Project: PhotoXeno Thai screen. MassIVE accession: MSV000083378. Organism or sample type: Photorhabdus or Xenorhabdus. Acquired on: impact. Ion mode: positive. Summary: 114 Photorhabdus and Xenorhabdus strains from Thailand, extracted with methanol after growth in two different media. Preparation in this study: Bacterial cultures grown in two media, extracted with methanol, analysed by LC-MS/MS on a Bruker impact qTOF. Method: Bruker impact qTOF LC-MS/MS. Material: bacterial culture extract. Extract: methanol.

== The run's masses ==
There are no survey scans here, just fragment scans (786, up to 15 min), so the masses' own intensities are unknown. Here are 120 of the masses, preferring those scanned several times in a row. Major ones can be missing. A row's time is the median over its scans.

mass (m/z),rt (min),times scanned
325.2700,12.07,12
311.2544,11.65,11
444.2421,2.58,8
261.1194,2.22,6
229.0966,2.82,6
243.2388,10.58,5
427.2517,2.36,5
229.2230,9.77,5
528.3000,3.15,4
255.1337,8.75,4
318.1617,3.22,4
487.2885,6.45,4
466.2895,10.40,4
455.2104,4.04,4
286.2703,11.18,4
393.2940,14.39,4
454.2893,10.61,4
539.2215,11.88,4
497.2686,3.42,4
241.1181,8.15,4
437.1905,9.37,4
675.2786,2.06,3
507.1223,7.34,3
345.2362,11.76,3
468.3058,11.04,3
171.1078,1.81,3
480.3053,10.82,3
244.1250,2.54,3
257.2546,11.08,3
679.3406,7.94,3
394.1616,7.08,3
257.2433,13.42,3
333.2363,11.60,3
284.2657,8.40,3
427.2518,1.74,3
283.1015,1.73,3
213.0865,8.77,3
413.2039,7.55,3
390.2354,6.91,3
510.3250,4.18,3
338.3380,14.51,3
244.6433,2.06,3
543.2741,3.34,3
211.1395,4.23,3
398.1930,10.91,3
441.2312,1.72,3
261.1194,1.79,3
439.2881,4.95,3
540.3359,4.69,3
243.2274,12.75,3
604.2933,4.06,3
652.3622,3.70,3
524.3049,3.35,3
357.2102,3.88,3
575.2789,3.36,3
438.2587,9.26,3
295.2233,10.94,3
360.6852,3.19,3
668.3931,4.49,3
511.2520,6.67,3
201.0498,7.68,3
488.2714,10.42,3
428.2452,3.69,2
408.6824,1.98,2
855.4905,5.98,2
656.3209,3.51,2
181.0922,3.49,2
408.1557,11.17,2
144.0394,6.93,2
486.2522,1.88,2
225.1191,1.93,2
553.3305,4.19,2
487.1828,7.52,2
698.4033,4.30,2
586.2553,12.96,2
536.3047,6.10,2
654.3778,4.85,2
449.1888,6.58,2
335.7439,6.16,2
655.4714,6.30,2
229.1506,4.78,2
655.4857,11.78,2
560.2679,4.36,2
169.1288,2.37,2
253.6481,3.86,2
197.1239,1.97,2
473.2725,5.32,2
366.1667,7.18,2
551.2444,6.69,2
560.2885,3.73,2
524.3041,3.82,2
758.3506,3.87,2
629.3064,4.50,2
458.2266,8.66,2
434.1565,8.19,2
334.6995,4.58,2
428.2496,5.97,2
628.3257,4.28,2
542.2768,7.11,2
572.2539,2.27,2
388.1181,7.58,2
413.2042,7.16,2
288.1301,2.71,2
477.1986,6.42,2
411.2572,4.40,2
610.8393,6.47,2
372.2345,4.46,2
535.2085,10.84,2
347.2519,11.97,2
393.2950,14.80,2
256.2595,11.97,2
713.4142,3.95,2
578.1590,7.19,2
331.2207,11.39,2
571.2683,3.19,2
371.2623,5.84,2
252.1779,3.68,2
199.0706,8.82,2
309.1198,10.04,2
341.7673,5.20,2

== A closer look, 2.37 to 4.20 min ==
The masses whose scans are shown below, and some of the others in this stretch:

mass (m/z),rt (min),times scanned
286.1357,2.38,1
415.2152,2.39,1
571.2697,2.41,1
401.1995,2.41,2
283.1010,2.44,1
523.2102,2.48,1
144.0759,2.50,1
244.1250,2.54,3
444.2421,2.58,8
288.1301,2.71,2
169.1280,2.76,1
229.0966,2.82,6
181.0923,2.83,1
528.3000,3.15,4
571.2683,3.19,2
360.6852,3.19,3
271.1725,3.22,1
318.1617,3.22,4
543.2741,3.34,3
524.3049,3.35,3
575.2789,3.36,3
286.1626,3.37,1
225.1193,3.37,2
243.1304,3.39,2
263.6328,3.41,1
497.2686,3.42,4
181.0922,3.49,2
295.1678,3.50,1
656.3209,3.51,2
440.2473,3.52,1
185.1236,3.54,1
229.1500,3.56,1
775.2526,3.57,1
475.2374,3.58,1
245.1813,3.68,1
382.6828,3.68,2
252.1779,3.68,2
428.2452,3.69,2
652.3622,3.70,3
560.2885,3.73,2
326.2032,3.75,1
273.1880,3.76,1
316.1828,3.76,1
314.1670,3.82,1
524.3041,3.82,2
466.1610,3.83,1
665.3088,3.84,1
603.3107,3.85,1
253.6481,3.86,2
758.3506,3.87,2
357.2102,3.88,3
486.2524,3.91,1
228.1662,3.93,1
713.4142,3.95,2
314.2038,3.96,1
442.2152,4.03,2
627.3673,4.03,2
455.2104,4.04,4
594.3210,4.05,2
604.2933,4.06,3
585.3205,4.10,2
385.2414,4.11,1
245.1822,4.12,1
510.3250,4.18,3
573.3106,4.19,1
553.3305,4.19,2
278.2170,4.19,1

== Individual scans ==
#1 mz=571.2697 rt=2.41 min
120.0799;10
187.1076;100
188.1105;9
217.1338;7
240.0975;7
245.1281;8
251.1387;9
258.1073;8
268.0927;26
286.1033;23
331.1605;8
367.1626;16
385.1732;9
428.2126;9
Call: C24H39N6O10+; most likely C24H38N6O10 as [M+H]+. No structure assigned.
Peak formulas, by exact mass: 187.1076 C8H15N2O3+; 217.1338 C13H17N2O+; 240.0975 C10H14N3O4+; 245.1281 C14H17N2O2+; 258.1073 C10H16N3O5+

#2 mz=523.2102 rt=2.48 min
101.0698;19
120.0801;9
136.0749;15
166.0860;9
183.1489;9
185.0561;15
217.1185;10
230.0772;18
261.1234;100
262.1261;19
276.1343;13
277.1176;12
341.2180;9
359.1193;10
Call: C22H31N6O9+; most likely C22H30N6O9 as [M+H]+. No structure assigned.
Peak formulas, by exact mass: 101.0698 C4H9N2O+; 136.0749 C8H10NO+; 166.0860 C9H12NO2+; 183.1489 C10H19N2O+
Possible structures for C22H30N6O9 [M+H]+ (probability): NC(=O)CCC(NC(=O)C(CC(=O)O)NC(=O)C(N)CC(N)=O)C(=O)NC(Cc1ccccc1)C(=O)O (in silico) (0.15); other (0.85)

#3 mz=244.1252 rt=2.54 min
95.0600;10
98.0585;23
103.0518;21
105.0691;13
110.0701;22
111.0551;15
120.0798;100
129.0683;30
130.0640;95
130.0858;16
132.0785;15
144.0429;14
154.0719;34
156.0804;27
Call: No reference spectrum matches. Formula: undetermined.

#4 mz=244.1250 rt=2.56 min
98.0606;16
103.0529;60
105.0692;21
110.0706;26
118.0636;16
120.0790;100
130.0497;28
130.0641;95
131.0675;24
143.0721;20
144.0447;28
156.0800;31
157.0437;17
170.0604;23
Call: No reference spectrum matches. Formula: undetermined.

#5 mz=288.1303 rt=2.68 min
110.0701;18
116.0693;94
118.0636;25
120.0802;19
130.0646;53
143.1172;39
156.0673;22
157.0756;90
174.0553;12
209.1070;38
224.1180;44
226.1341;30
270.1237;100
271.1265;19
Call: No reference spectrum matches. Tentative formulas, best first: C15H18N3O3+ 0.41. Fragments with one fitting formula: 116.0693 C5H10NO2+.

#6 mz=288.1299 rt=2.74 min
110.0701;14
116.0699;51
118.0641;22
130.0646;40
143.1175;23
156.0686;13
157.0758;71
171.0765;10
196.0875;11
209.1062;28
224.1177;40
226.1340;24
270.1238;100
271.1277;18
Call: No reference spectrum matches. Tentative formulas, best first: C15H18N3O3+ 0.33. Fragments with one fitting formula: 116.0699 C5H10NO2+.

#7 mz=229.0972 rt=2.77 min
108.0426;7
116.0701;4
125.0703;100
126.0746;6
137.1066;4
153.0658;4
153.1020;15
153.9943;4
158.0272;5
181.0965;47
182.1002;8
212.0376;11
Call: C10H17N2O2S+; most likely C10H16N2O2S as [M+H]+. No structure assigned. A better scan would help confirm this.
Peak formulas, by exact mass: 108.0426 C6H6NO+ loss of C4H11NOS; 116.0701 C5H10NO2+ loss of C5H7NS; 125.0703 C6H9N2O+ loss of C4H8OS; 137.1066 C8H13N2+ loss of C2H4O2S; 153.0658 C7H9N2O2+ loss of C3H8S; 153.1020 C8H13N2O+ loss of C2H4OS; 158.0272 C6H8NO2S+ loss of C4H9N; 181.0965 C9H13N2O2+ loss of CH4S
Possible structures for C10H16N2O2S [M+H]+ (probability): cyclo(methionylpropyl), CSCCC1NC(=O)C2CCCN2C1=O (0.43); other (0.57)

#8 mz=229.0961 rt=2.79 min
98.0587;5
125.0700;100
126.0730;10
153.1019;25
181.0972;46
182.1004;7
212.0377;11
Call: [M+H]+ of C10H16N2O2S; a weak lead is cyclo(methionylpropyl), CSCCC1NC(=O)C2CCCN2C1=O or something close to it.
Peak formulas, by exact mass: 98.0587 C5H8NO+ loss of C5H9NOS; 125.0700 C6H9N2O+ loss of C4H8OS; 153.1019 C8H13N2O+ loss of C2H4OS; 181.0972 C9H13N2O2+ loss of CH4S

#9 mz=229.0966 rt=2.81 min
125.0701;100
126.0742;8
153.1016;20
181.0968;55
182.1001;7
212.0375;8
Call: [M+H]+ of C10H16N2O2S; a weak lead is cyclo(methionylpropyl), CSCCC1NC(=O)C2CCCN2C1=O or something close to it.
Peak formulas, by exact mass: 125.0701 C6H9N2O+ loss of C4H8OS; 153.1016 C8H13N2O+ loss of C2H4OS; 181.0968 C9H13N2O2+ loss of CH4S

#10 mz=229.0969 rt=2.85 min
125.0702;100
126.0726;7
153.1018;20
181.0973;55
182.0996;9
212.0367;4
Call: [M+H]+ of C10H16N2O2S; a weak lead is cyclo(methionylpropyl), CSCCC1NC(=O)C2CCCN2C1=O or something close to it.
Peak formulas, by exact mass: 125.0702 C6H9N2O+ loss of C4H8OS; 153.1018 C8H13N2O+ loss of C2H4OS; 181.0973 C9H13N2O2+ loss of CH4S

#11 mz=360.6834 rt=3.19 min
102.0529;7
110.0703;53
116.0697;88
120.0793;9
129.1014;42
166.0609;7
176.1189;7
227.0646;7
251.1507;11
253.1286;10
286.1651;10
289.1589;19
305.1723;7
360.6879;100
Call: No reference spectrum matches. Formula: undetermined. Fragments with one fitting formula: 116.0697 C5H10NO2+, 102.0529 C4H8NO2+.

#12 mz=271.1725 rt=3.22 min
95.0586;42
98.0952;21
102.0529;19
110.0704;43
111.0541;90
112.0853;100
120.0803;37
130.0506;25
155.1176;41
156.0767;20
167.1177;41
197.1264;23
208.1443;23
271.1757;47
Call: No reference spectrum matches. Tentative formulas, best first: C12H23N4O3+ 0.88. The first would be C12H22N4O3 as [M+H]+. Under C12H23N4O3+: peaks explained: 208.1443 C11H18N3O+, 197.1264 C10H17N2O2+, 167.1177 C9H15N2O+, 156.0767 C6H10N3O2+, 155.1176 C8H15N2O+, 130.0506 C5H8NO3+, 112.0853 C5H10N3+, 111.0541 C5H7N2O+, 110.0704 C5H8N3+, 98.0952 C6H12N+, 95.0586 C5H7N2+.

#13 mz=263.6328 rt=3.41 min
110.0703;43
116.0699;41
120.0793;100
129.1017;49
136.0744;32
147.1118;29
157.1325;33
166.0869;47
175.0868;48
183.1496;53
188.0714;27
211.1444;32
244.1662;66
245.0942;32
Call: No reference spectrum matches. Formula: undetermined.

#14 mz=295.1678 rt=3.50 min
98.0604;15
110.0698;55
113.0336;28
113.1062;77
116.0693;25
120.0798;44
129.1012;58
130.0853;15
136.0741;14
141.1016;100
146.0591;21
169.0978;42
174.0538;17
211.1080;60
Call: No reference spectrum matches. Formula: undetermined. Fragments with one fitting formula: 116.0693 C5H10NO2+, 113.1062 C6H13N2+.

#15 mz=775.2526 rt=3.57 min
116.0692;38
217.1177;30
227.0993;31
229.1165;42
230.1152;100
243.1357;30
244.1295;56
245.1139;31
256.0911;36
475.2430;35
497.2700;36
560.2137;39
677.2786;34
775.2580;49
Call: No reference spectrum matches. Formula: undetermined. Precursor loses H3PO4 to 677.2786. Fragments with one fitting formula: 116.0692 C5H10NO2+.

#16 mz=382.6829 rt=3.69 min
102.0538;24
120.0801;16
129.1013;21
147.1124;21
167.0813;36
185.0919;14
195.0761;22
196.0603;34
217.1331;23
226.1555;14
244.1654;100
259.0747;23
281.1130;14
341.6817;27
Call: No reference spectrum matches. Formula: undetermined. Fragments with one fitting formula: 102.0538 C4H8NO2+.

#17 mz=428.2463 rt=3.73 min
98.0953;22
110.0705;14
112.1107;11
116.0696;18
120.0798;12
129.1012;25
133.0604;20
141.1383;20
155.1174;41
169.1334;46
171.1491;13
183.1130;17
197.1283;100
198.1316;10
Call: C19H34N5O6+; most likely C19H33N5O6 as [M+H]+. No structure assigned. A better scan would help confirm this.
Peak formulas, by exact mass: 98.0953 C6H12N+; 110.0705 C5H8N3+; 112.1107 C7H14N+; 116.0696 C5H10NO2+; 129.1012 C6H13N2O+; 133.0604 C4H9N2O3+; 141.1383 C8H17N2+; 155.1174 C8H15N2O+; 169.1334 C9H17N2O+; 171.1491 C9H19N2O+; 183.1130 C9H15N2O2+; 197.1283 C10H17N2O2+

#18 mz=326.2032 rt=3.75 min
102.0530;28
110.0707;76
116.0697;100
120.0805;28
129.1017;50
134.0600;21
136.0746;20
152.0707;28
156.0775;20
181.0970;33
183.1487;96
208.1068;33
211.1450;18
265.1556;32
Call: C16H28N3O4+; most likely C16H27N3O4 as [M+H]+. No structure assigned.
Peak formulas, by exact mass: 102.0530 C4H8NO2+; 110.0707 C5H8N3+; 116.0697 C5H10NO2+; 129.1017 C6H13N2O+ loss of C10H15NO3; 134.0600 C8H8NO+ loss of C8H20N2O3; 136.0746 C8H10NO+ loss of C8H18N2O3; 152.0707 C8H10NO2+ loss of C8H18N2O2; 181.0970 C9H13N2O2+ loss of C7H15NO2; 183.1487 C10H19N2O+ loss of C6H9NO3; 208.1068 C10H14N3O2+ loss of C6H14O2; 211.1450 C11H19N2O2+ loss of C5H9NO2; 265.1556 C14H21N2O3+ loss of C2H7NO

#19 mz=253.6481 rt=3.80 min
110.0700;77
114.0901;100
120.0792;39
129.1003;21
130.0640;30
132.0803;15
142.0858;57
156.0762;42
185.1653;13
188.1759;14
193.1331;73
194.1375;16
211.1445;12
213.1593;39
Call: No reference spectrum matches. Formula: undetermined.

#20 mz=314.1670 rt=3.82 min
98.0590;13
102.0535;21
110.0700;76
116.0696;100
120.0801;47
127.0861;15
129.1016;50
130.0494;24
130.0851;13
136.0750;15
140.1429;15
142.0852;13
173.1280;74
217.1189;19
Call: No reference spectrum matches. Tentative formulas, best first: C14H24N3O5+ 0.09. Fragments with one fitting formula: 140.1429 C9H18N+, 116.0696 C5H10NO2+, 102.0535 C4H8NO2+.

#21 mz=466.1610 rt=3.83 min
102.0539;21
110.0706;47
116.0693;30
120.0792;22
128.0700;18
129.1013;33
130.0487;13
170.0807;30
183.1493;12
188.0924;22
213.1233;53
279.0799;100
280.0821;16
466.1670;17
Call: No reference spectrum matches. Tentative formulas, best first: C21H28N3O7S+ 0.10. Fragments with one fitting formula: 116.0693 C5H10NO2+, 102.0539 C4H8NO2+.

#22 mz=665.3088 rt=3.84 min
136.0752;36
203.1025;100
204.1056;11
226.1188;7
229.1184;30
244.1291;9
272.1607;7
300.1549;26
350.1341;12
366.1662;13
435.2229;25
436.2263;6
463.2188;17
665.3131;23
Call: C30H45N6O11+; most likely C30H44N6O11 as [M+H]+. No structure assigned.
Peak formulas, by exact mass: 136.0752 C8H10NO+; 665.3131 precursor

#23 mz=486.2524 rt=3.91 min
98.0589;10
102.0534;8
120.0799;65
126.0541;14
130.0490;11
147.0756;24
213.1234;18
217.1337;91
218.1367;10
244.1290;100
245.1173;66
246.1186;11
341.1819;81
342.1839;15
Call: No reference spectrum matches. Formula: undetermined. Fragments with one fitting formula: 102.0534 C4H8NO2+.

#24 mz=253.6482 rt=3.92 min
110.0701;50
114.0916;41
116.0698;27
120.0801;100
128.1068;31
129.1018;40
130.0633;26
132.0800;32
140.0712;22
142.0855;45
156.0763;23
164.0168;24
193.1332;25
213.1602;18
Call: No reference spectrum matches. Formula: undetermined.

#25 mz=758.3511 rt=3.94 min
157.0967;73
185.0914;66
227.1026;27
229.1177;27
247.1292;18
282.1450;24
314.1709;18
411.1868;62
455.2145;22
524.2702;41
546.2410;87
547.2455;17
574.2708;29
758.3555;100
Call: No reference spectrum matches. Formula: undetermined.

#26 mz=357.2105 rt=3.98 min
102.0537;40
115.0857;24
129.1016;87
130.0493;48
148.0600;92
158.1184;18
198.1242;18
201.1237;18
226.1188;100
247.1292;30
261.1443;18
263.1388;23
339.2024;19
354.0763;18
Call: C16H29N4O5+; most likely C16H28N4O5 as [M+H]+. No structure assigned. A better scan would help confirm this.
Peak formulas, by exact mass: 102.0537 C4H8NO2+; 115.0857 C5H11N2O+; 129.1016 C6H13N2O+; 130.0493 C5H8NO3+; 148.0600 C5H10NO4+; 158.1184 C8H16NO2+ loss of C8H13N3O3; 201.1237 C9H17N2O3+ loss of C7H12N2O2; 261.1443 C11H21N2O5+ loss of C5H8N2; 263.1388 C14H19N2O3+; 339.2024 C16H27N4O4+ loss of H2O
Possible structures for C16H28N4O5 [M+H]+ (probability): Pro-Gln-Ile, CCC(C)C(NC(=O)C(CCC(N)=O)NC(=O)C1CCCN1)C(=O)O (0.14); other (0.86)

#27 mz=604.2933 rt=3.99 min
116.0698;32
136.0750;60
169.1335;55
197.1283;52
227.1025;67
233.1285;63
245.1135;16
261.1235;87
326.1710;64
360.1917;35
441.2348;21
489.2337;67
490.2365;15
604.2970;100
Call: Likely beta-casochemotide-1, CC(C)C(NC(=O)C1CCCN1C(=O)C(N)Cc1ccc(O)cc1)C(=O)NC(CCC(=O)O)C(=O)N1CCCC1C(=O)O or a close isomer (C29H41N5O9, [M+H]+). Likely class: Polypeptides.
Peak formulas, by exact mass: 116.0698 C5H10NO2+; 136.0750 C8H10NO+; 169.1335 C9H17N2O+; 197.1283 C10H17N2O2+; 227.1025 C10H15N2O4+; 489.2337 C24H33N4O7+ loss of C5H9NO2; 604.2970 precursor

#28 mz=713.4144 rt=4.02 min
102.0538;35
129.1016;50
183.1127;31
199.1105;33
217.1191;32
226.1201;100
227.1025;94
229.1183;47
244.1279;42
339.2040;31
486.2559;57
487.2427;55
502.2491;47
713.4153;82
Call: Best ion formula, uncertain: C32H57N8O10+. Another ion of the same compound would help confirm this.
Peak formulas, by exact mass: 102.0538 C4H8NO2+; 129.1016 C6H13N2O+; 183.1127 C9H15N2O2+; 199.1105 C14H15O+; 226.1201 C15H16NO+; 486.2559 C21H36N5O8+; 502.2491 C21H36N5O9+; 713.4153 precursor

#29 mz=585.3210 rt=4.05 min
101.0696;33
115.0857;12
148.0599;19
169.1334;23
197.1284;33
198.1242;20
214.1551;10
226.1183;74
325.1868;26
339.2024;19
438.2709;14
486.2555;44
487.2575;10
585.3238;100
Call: [M+H]+ of C26H44N6O9; a weak lead is CC(C)CC(NC(=O)C(CCC(N)=O)NC(=O)C1CCCN1C(=O)C(N)C(C)C)C(=O)NC(CCC(=O)O)C(=O)O or something close to it. Likely class: Polypeptides.
Peak formulas, by exact mass: 101.0696 C4H9N2O+; 115.0857 C5H11N2O+; 169.1334 C9H17N2O+; 197.1284 C10H17N2O2+; 226.1183 C10H16N3O3+; 486.2555 C21H36N5O8+ loss of C5H9NO; 585.3238 precursor
Possible structures for C26H44N6O9 [M+H]+ (probability): CC(C)CC(NC(=O)C(CCC(N)=O)NC(=O)C1CCCN1C(=O)C(N)C(C)C)C(=O)NC(CCC(=O)O)C(=O)O (0.22); CCC(C)C(NC(=O)C(CCC(N)=O)NC(=O)C1CCCN1C(=O)C(N)C(C)C)C(=O)NC(CCC(=O)O)C(=O)O (in silico) (0.04); other (0.74)

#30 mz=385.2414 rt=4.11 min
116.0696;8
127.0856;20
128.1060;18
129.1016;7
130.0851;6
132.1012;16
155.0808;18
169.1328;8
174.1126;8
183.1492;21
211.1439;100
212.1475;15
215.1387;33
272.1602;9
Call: C18H33N4O5+; most likely C18H32N4O5 as [M+H]+. No structure assigned. Likely class: Polypeptides. A better scan would help confirm this.
Peak formulas, by exact mass: 116.0696 C5H10NO2+; 127.0856 C6H11N2O+; 128.1060 C7H14NO+; 129.1016 C6H13N2O+; 130.0851 C6H12NO2+; 132.1012 C6H14NO2+; 155.0808 C7H11N2O2+; 169.1328 C9H17N2O+; 174.1126 C8H16NO3+; 183.1492 C10H19N2O+; 211.1439 C11H19N2O2+ loss of C7H14N2O3; 215.1387 C10H19N2O3+ loss of C8H14N2O2
Possible structures for C18H32N4O5 [M+H]+ (probability): CC(C)CC(N)C(=O)NCC(=O)N1CCCC1C(=O)NC(C(=O)O)C(C)C (in silico) (0.09); CCC(C)C(N)C(=O)NCC(=O)N1CCCC1C(=O)NC(C(=O)O)C(C)C (in silico) (0.07); other (0.84)

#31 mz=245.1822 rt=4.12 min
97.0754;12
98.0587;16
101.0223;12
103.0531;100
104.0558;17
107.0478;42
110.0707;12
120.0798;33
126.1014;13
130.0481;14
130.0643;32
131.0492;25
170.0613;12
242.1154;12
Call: Composition C12H25N2O3+; not identified further. May be an in-source fragment.
Peak formulas, by exact mass: 97.0754 C5H9N2+ loss of C7H16O3; 98.0587 C5H8NO+ loss of C7H17NO2; 101.0223 C4H5O3+ loss of C8H20N2; 103.0531 C8H7+; 107.0478 C7H7O+; 130.0481 C5H8NO3+ loss of C7H17N; 130.0643 C9H8N+; 131.0492 C9H7O+

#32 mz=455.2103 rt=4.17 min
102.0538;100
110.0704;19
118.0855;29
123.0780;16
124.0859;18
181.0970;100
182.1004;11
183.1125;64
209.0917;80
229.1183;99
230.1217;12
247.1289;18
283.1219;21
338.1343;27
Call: Composition C20H31N4O8+; not identified further.
Peak formulas, by exact mass: 102.0538 C4H8NO2+; 110.0704 C5H8N3+; 118.0855 C5H12NO2+; 124.0859 C6H10N3+; 181.0970 C9H13N2O2+; 183.1125 C9H15N2O2+; 209.0917 C10H13N2O3+; 283.1219 C8H19N4O7+ loss of C12H12O; 338.1343 C15H20N3O6+ loss of C5H11NO2

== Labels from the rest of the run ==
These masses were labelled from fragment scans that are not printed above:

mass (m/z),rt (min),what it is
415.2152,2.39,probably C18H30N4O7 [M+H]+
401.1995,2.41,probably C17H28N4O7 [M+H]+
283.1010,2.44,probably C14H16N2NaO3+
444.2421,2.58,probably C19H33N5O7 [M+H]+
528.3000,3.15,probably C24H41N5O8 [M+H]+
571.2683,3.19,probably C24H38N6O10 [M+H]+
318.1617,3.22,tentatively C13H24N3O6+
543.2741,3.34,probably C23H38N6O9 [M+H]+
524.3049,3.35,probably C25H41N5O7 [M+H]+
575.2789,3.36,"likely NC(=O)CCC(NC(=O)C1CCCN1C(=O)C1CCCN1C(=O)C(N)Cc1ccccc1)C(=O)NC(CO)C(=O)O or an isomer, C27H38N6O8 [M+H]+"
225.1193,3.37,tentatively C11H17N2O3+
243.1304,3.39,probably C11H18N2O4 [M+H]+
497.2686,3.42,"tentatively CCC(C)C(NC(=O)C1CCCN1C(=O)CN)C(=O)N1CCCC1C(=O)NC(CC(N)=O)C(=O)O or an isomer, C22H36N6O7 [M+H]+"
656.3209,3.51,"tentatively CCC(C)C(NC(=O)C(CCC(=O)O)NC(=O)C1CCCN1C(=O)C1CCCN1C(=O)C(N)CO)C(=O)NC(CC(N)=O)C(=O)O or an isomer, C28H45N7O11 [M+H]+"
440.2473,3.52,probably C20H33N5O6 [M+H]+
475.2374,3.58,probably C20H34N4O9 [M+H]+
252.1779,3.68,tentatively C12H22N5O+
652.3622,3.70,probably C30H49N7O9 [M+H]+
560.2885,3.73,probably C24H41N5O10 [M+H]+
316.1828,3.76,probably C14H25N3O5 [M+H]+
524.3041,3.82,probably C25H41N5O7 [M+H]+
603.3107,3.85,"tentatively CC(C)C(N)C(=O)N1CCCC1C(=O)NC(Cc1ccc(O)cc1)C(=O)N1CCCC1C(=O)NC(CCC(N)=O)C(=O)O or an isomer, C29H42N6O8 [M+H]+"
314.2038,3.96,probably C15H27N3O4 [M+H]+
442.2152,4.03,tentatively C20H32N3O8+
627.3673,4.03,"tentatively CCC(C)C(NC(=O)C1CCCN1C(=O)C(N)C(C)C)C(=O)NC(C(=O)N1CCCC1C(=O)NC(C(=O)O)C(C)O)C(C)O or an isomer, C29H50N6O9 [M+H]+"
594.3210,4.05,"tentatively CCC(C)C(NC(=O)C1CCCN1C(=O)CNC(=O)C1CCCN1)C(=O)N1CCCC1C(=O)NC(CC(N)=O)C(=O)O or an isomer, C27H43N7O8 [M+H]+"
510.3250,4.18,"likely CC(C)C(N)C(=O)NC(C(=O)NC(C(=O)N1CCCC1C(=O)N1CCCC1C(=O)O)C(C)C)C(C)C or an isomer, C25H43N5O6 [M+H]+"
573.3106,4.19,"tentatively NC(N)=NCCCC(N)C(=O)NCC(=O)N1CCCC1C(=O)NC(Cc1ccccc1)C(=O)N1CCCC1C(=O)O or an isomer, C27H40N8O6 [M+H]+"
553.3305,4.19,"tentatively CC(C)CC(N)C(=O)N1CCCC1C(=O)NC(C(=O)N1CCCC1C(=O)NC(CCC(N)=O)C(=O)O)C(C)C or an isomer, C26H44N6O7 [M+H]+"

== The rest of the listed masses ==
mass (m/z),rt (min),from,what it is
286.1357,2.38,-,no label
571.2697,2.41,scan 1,probably C24H38N6O10 [M+H]+
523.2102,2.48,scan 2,probably C22H30N6O9 [M+H]+
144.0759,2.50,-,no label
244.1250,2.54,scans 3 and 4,no label
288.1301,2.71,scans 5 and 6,no label
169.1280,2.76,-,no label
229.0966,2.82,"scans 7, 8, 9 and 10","tentatively cyclo(methionylpropyl) or an isomer, C10H16N2O2S [M+H]+"
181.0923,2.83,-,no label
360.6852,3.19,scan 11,no label
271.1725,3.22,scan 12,no label
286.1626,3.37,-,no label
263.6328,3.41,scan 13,no label
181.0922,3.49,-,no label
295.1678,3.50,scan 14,no label
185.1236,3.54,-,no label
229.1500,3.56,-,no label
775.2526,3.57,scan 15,no label
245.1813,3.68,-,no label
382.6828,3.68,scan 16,no label
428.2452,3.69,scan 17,probably C19H33N5O6 [M+H]+
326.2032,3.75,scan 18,probably C16H27N3O4 [M+H]+
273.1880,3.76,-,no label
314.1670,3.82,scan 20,no label
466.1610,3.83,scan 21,no label
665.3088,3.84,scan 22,probably C30H44N6O11 [M+H]+
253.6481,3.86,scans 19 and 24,no label
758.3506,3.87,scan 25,no label
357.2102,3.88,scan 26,probably C16H28N4O5 [M+H]+
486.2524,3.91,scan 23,no label
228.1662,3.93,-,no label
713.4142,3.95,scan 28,tentatively C32H57N8O10+
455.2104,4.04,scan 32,C20H31N4O8+
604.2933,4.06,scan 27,"likely beta-casochemotide-1 or an isomer, C29H41N5O9 [M+H]+"
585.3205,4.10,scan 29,"tentatively CC(C)CC(NC(=O)C(CCC(N)=O)NC(=O)C1CCCN1C(=O)C(N)C(C)C)C(=O)NC(CCC(=O)O)C(=O)O or an isomer, C26H44N6O9 [M+H]+"
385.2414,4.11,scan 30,probably C18H32N4O5 [M+H]+
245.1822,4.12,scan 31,probably C12H25N2O3+
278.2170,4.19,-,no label